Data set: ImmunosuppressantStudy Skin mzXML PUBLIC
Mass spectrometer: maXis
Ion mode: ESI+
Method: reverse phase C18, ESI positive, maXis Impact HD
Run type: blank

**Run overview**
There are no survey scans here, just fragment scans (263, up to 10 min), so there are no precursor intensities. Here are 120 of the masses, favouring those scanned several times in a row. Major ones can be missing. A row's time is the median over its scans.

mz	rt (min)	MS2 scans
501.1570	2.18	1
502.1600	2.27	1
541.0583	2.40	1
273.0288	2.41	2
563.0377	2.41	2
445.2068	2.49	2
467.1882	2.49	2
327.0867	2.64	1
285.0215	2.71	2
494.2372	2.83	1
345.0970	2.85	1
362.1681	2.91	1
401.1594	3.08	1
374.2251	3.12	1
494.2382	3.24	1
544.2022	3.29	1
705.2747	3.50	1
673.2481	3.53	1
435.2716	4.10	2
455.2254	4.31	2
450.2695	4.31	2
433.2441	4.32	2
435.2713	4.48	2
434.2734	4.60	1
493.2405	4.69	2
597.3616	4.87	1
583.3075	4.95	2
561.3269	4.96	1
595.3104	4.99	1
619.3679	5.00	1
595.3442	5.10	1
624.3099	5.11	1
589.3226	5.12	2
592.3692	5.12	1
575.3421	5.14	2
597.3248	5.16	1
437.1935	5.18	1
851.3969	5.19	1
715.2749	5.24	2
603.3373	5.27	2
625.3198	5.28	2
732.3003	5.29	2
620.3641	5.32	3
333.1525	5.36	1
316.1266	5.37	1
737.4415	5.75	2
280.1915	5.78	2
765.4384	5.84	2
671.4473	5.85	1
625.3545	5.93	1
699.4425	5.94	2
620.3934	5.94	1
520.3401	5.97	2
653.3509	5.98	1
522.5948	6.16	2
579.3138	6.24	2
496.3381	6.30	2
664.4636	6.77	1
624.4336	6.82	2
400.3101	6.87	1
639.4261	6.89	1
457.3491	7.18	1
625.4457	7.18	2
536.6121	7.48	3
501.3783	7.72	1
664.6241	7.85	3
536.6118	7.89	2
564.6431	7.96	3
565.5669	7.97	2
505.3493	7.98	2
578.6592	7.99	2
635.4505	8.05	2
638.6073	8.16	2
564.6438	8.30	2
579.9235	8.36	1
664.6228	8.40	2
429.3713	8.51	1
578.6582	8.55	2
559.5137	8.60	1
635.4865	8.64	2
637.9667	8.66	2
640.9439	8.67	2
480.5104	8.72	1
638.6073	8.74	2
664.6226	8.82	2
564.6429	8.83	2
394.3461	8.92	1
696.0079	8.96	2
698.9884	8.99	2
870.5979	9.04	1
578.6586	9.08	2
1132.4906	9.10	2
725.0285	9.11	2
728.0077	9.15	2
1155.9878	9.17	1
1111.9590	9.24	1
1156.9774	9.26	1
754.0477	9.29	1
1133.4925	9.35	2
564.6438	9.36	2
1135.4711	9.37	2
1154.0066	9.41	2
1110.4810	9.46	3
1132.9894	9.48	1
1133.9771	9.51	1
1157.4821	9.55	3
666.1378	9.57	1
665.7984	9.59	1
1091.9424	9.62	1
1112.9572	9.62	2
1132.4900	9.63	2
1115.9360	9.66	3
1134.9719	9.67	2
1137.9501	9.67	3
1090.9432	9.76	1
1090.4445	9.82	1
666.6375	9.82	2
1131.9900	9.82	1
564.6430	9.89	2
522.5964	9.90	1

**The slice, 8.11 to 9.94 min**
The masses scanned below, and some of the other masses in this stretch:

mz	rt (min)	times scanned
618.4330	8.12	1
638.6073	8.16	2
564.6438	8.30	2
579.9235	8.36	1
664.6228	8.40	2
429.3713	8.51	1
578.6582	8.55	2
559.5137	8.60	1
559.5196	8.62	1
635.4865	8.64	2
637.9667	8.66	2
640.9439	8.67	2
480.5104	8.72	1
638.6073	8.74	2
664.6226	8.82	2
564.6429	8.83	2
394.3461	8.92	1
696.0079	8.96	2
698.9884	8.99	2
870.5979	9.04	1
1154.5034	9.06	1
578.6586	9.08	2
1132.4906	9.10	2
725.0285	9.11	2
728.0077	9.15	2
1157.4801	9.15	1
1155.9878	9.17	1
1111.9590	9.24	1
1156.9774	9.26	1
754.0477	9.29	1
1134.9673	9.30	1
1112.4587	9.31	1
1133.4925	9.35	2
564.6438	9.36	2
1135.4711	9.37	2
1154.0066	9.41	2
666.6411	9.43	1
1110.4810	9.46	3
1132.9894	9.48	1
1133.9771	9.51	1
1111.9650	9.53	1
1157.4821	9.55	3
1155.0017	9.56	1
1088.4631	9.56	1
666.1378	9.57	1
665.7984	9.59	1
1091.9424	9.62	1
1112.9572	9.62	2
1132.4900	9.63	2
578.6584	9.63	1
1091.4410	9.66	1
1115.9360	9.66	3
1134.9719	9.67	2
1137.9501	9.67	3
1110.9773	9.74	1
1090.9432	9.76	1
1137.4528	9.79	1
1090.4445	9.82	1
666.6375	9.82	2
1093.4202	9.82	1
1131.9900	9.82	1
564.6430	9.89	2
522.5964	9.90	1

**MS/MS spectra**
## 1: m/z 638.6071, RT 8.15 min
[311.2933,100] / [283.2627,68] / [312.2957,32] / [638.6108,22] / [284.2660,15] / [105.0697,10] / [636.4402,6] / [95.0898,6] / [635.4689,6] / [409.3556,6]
Tentative composition C40H80NO4+. Confidence 0.85.
Fragment ions:
- 105.0697 C8H9+
- 283.2627 C18H35O2+
- 311.2933 C20H39O2+

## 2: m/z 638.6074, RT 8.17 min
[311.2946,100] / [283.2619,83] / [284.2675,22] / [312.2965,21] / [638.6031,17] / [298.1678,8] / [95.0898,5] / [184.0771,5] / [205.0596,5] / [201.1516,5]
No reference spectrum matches. Ranked ion formulas (unconfirmed): C40H80NO4+, score 0.37.

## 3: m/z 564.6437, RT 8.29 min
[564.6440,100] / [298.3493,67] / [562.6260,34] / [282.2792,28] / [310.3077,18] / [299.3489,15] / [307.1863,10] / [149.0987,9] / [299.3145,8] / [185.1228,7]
Tentative composition C39H82N+.

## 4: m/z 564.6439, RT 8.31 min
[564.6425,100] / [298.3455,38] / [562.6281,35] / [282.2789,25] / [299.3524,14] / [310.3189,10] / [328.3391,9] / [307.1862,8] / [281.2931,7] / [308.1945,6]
Tentative composition C39H82N+.

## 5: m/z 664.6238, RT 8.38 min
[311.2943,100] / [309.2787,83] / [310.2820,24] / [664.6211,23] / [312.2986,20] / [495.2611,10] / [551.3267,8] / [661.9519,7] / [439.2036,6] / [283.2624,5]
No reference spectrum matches. Ranked ion formulas (unconfirmed): C42H82NO4+, score 0.69. If C42H82NO4+: peaks explained: 311.2943 C20H39O2+, 309.2787 C20H37O2+, 283.2624 C18H35O2+.

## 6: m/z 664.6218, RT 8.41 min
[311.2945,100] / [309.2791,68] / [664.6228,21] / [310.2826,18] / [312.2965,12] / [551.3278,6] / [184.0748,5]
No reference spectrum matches. Ranked ion formulas (unconfirmed): C42H82NO4+, score 0.62. If C42H82NO4+: peaks explained: 311.2945 C20H39O2+, 309.2791 C20H37O2+.

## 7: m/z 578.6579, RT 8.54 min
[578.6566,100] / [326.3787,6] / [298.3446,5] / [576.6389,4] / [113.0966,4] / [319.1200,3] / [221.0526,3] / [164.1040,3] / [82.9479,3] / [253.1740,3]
Tentative composition C40H84N+.

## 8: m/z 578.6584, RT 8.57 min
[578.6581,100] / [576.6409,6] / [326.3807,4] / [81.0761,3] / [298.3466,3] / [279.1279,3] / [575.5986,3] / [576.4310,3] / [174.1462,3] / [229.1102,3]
Tentative composition C40H84N+.

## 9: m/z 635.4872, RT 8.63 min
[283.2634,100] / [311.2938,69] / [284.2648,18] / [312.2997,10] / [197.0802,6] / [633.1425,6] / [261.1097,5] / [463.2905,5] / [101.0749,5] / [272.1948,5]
Tentative composition C38H67O7+. A better scan would help confirm this. Confidence 0.83.
Fragment ions:
- 197.0802 C10H13O4+
- 283.2634 C18H35O2+
- 311.2938 C20H39O2+

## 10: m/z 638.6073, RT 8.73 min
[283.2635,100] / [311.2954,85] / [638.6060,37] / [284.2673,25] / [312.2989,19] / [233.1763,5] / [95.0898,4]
Tentative composition C40H80NO4+. Confidence 0.85.
Fragment ions:
- 233.1763 C12H25O4+
- 283.2635 C18H35O2+
- 311.2954 C20H39O2+
- 638.6060 C40H80NO4+ (precursor)

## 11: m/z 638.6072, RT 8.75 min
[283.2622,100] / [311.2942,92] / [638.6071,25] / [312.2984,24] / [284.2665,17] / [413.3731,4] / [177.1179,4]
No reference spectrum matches. Ranked ion formulas (unconfirmed): C40H80NO4+, score 0.61. If C40H80NO4+: fragments: 311.2942 C20H39O2+, 283.2622 C18H35O2+.

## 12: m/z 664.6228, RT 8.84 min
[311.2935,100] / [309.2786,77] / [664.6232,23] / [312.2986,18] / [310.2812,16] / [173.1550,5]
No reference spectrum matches. Ranked ion formulas (unconfirmed): C42H82NO4+, score 0.72. If C42H82NO4+: assigned product ions: 311.2935 C20H39O2+, 309.2786 C20H37O2+.

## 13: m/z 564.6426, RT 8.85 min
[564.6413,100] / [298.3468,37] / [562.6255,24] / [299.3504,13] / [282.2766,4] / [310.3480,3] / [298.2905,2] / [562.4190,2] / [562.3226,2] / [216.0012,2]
Ion formula C39H82N+; adduct and structure open. A better scan would help confirm this.

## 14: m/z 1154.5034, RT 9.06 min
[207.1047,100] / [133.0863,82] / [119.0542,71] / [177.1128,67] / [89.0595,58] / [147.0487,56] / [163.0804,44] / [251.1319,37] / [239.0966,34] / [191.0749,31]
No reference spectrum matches. No formula scored well. By mass alone: 133.0863 C6H13O3+, 89.0595 C4H9O2+.

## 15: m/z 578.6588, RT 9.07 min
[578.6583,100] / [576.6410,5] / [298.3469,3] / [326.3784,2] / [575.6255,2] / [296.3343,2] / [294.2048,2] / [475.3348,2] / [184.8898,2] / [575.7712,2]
Tentative composition C40H84N+.

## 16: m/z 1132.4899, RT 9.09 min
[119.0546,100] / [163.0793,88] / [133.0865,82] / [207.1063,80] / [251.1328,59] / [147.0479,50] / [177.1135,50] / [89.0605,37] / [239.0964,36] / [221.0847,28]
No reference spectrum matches. No formula scored well. By mass alone: 133.0865 C6H13O3+, 89.0605 C4H9O2+.

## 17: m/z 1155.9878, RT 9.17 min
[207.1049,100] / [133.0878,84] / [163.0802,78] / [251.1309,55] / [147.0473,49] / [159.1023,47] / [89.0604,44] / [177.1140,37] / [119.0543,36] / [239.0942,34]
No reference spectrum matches. No formula scored well. By mass alone: 159.1023 C8H15O3+, 89.0604 C4H9O2+.

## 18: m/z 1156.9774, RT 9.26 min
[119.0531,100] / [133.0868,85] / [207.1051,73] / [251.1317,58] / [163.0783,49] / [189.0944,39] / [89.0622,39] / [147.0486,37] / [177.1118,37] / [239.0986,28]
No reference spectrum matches. No formula scored well. By mass alone: 133.0868 C6H13O3+.

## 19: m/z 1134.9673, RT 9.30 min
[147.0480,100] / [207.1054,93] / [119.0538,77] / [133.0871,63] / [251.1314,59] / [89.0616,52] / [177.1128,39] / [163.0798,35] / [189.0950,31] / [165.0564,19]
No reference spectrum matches. No formula scored well.

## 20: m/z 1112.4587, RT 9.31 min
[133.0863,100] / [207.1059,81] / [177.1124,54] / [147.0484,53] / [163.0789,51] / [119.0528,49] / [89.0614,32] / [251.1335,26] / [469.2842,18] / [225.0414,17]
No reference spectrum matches. No formula scored well. By mass alone: 133.0863 C6H13O3+.

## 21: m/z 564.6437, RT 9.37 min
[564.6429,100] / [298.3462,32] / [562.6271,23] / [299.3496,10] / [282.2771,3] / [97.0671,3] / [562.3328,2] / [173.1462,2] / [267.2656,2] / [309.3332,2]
Tentative composition C39H82N+. A better scan would help confirm this.

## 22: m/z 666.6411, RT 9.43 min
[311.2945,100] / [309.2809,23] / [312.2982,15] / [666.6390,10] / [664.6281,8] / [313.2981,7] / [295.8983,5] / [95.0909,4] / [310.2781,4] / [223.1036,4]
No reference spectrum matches. Ranked ion formulas (unconfirmed): C42H84NO4+, score 0.80. If C42H84NO4+: peaks explained: 311.2945 C20H39O2+, 309.2809 C20H37O2+.

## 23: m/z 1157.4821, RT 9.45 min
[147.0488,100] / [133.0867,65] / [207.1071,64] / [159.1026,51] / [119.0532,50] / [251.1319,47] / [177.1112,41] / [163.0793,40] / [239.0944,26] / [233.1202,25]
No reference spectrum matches. No formula scored well. By mass alone: 159.1026 C8H15O3+, 133.0867 C6H13O3+.

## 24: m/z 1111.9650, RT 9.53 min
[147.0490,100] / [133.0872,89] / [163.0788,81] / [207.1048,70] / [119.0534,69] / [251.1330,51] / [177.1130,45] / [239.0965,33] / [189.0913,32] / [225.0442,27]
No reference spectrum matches. No formula scored well.

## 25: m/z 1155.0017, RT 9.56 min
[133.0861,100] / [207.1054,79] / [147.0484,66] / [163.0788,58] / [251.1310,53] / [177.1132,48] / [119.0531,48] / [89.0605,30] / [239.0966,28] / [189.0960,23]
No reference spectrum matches. No formula scored well. By mass alone: 89.0605 C4H9O2+.

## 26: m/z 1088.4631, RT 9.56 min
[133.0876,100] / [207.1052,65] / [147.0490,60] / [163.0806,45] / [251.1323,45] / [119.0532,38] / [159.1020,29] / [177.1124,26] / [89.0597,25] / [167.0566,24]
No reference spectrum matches. No formula scored well. By mass alone: 159.1020 C8H15O3+, 89.0597 C4H9O2+.

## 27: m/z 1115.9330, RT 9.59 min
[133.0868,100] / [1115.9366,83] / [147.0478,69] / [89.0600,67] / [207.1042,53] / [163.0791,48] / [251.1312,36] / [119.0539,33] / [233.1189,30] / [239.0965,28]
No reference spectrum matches. No formula scored well. By mass alone: 133.0868 C6H13O3+, 89.0600 C4H9O2+.

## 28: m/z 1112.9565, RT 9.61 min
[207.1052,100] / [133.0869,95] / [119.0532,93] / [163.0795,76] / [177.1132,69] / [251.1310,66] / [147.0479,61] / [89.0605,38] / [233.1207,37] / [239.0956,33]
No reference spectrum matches. No formula scored well. By mass alone: 133.0869 C6H13O3+, 89.0605 C4H9O2+.

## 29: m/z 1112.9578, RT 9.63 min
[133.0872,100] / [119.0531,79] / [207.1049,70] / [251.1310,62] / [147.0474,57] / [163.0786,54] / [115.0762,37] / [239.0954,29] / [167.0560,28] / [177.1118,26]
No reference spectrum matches. No formula scored well. By mass alone: 115.0762 C6H11O2+.

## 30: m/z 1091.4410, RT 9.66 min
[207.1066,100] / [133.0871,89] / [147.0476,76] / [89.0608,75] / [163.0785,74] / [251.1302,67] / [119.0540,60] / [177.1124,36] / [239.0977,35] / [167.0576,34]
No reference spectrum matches. No formula scored well. By mass alone: 89.0608 C4H9O2+.

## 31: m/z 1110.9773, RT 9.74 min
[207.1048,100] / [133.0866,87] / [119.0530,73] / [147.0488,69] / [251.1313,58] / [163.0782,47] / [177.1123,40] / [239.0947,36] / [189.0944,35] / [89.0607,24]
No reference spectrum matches. No formula scored well. By mass alone: 133.0866 C6H13O3+, 89.0607 C4H9O2+.

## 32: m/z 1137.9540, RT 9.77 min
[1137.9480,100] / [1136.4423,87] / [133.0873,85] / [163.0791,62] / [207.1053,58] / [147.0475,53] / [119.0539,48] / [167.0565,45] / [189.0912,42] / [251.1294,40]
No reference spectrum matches. No formula scored well.

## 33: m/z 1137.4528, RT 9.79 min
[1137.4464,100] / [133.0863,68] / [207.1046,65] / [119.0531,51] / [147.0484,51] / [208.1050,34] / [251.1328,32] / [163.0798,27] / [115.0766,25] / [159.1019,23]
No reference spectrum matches. No formula scored well. By mass alone: 159.1019 C8H15O3+, 133.0863 C6H13O3+.

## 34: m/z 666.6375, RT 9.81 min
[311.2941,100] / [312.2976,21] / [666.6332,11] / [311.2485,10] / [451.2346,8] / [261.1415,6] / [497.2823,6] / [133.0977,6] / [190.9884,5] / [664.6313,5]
Tentative composition C42H84NO4+. Confidence 0.80.
Fragment ions:
- 311.2941 C20H39O2+
- 666.6332 C42H84NO4+ (precursor)

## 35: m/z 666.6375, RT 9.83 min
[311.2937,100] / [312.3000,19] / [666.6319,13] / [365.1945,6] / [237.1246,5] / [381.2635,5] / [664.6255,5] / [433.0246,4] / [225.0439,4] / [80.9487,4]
Tentative composition C42H84NO4+. A better scan would help confirm this. Confidence 0.78.
Fragment ions:
- 311.2937 C20H39O2+
- 666.6319 C42H84NO4+ (precursor)

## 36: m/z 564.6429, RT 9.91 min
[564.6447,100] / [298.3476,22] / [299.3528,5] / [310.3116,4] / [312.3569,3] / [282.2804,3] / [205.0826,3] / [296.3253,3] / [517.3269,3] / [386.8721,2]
Tentative composition C39H82N+.

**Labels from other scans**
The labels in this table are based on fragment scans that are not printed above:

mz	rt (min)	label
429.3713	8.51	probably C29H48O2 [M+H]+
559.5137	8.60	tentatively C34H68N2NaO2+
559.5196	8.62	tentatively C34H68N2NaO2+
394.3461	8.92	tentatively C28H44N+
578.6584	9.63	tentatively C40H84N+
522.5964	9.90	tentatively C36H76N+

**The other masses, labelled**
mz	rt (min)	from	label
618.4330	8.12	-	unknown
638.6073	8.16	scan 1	tentatively C40H80NO4+
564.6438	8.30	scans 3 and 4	tentatively C39H82N+
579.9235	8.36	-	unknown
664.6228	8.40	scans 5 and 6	unknown
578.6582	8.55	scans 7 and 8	tentatively C40H84N+
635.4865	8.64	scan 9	tentatively C38H67O7+
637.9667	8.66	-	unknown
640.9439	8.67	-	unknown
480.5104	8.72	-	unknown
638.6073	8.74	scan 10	tentatively C40H80NO4+
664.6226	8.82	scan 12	unknown
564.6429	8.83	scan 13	probably C39H82N+
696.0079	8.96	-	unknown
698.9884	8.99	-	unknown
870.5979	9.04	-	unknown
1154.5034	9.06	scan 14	unknown
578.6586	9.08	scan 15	tentatively C40H84N+
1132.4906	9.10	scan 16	unknown
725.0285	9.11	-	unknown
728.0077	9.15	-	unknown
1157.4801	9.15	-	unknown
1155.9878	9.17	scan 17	unknown
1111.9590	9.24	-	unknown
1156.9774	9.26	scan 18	unknown
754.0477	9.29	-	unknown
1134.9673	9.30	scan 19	unknown
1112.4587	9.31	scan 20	unknown
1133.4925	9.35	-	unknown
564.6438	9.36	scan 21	tentatively C39H82N+
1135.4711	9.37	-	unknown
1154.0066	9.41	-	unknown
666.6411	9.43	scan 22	unknown
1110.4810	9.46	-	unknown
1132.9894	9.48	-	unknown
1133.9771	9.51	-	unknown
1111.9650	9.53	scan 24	unknown
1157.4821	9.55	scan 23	unknown
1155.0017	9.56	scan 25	unknown
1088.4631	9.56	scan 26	unknown
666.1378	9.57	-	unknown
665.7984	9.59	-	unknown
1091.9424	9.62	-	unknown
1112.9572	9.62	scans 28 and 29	unknown
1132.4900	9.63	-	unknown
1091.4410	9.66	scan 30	unknown
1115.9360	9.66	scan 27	unknown
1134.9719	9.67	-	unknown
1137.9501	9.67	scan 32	unknown
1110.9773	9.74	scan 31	unknown
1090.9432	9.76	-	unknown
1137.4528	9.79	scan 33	unknown
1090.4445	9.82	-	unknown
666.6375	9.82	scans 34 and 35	tentatively C42H84NO4+
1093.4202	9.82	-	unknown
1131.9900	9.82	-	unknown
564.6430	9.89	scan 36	tentatively C39H82N+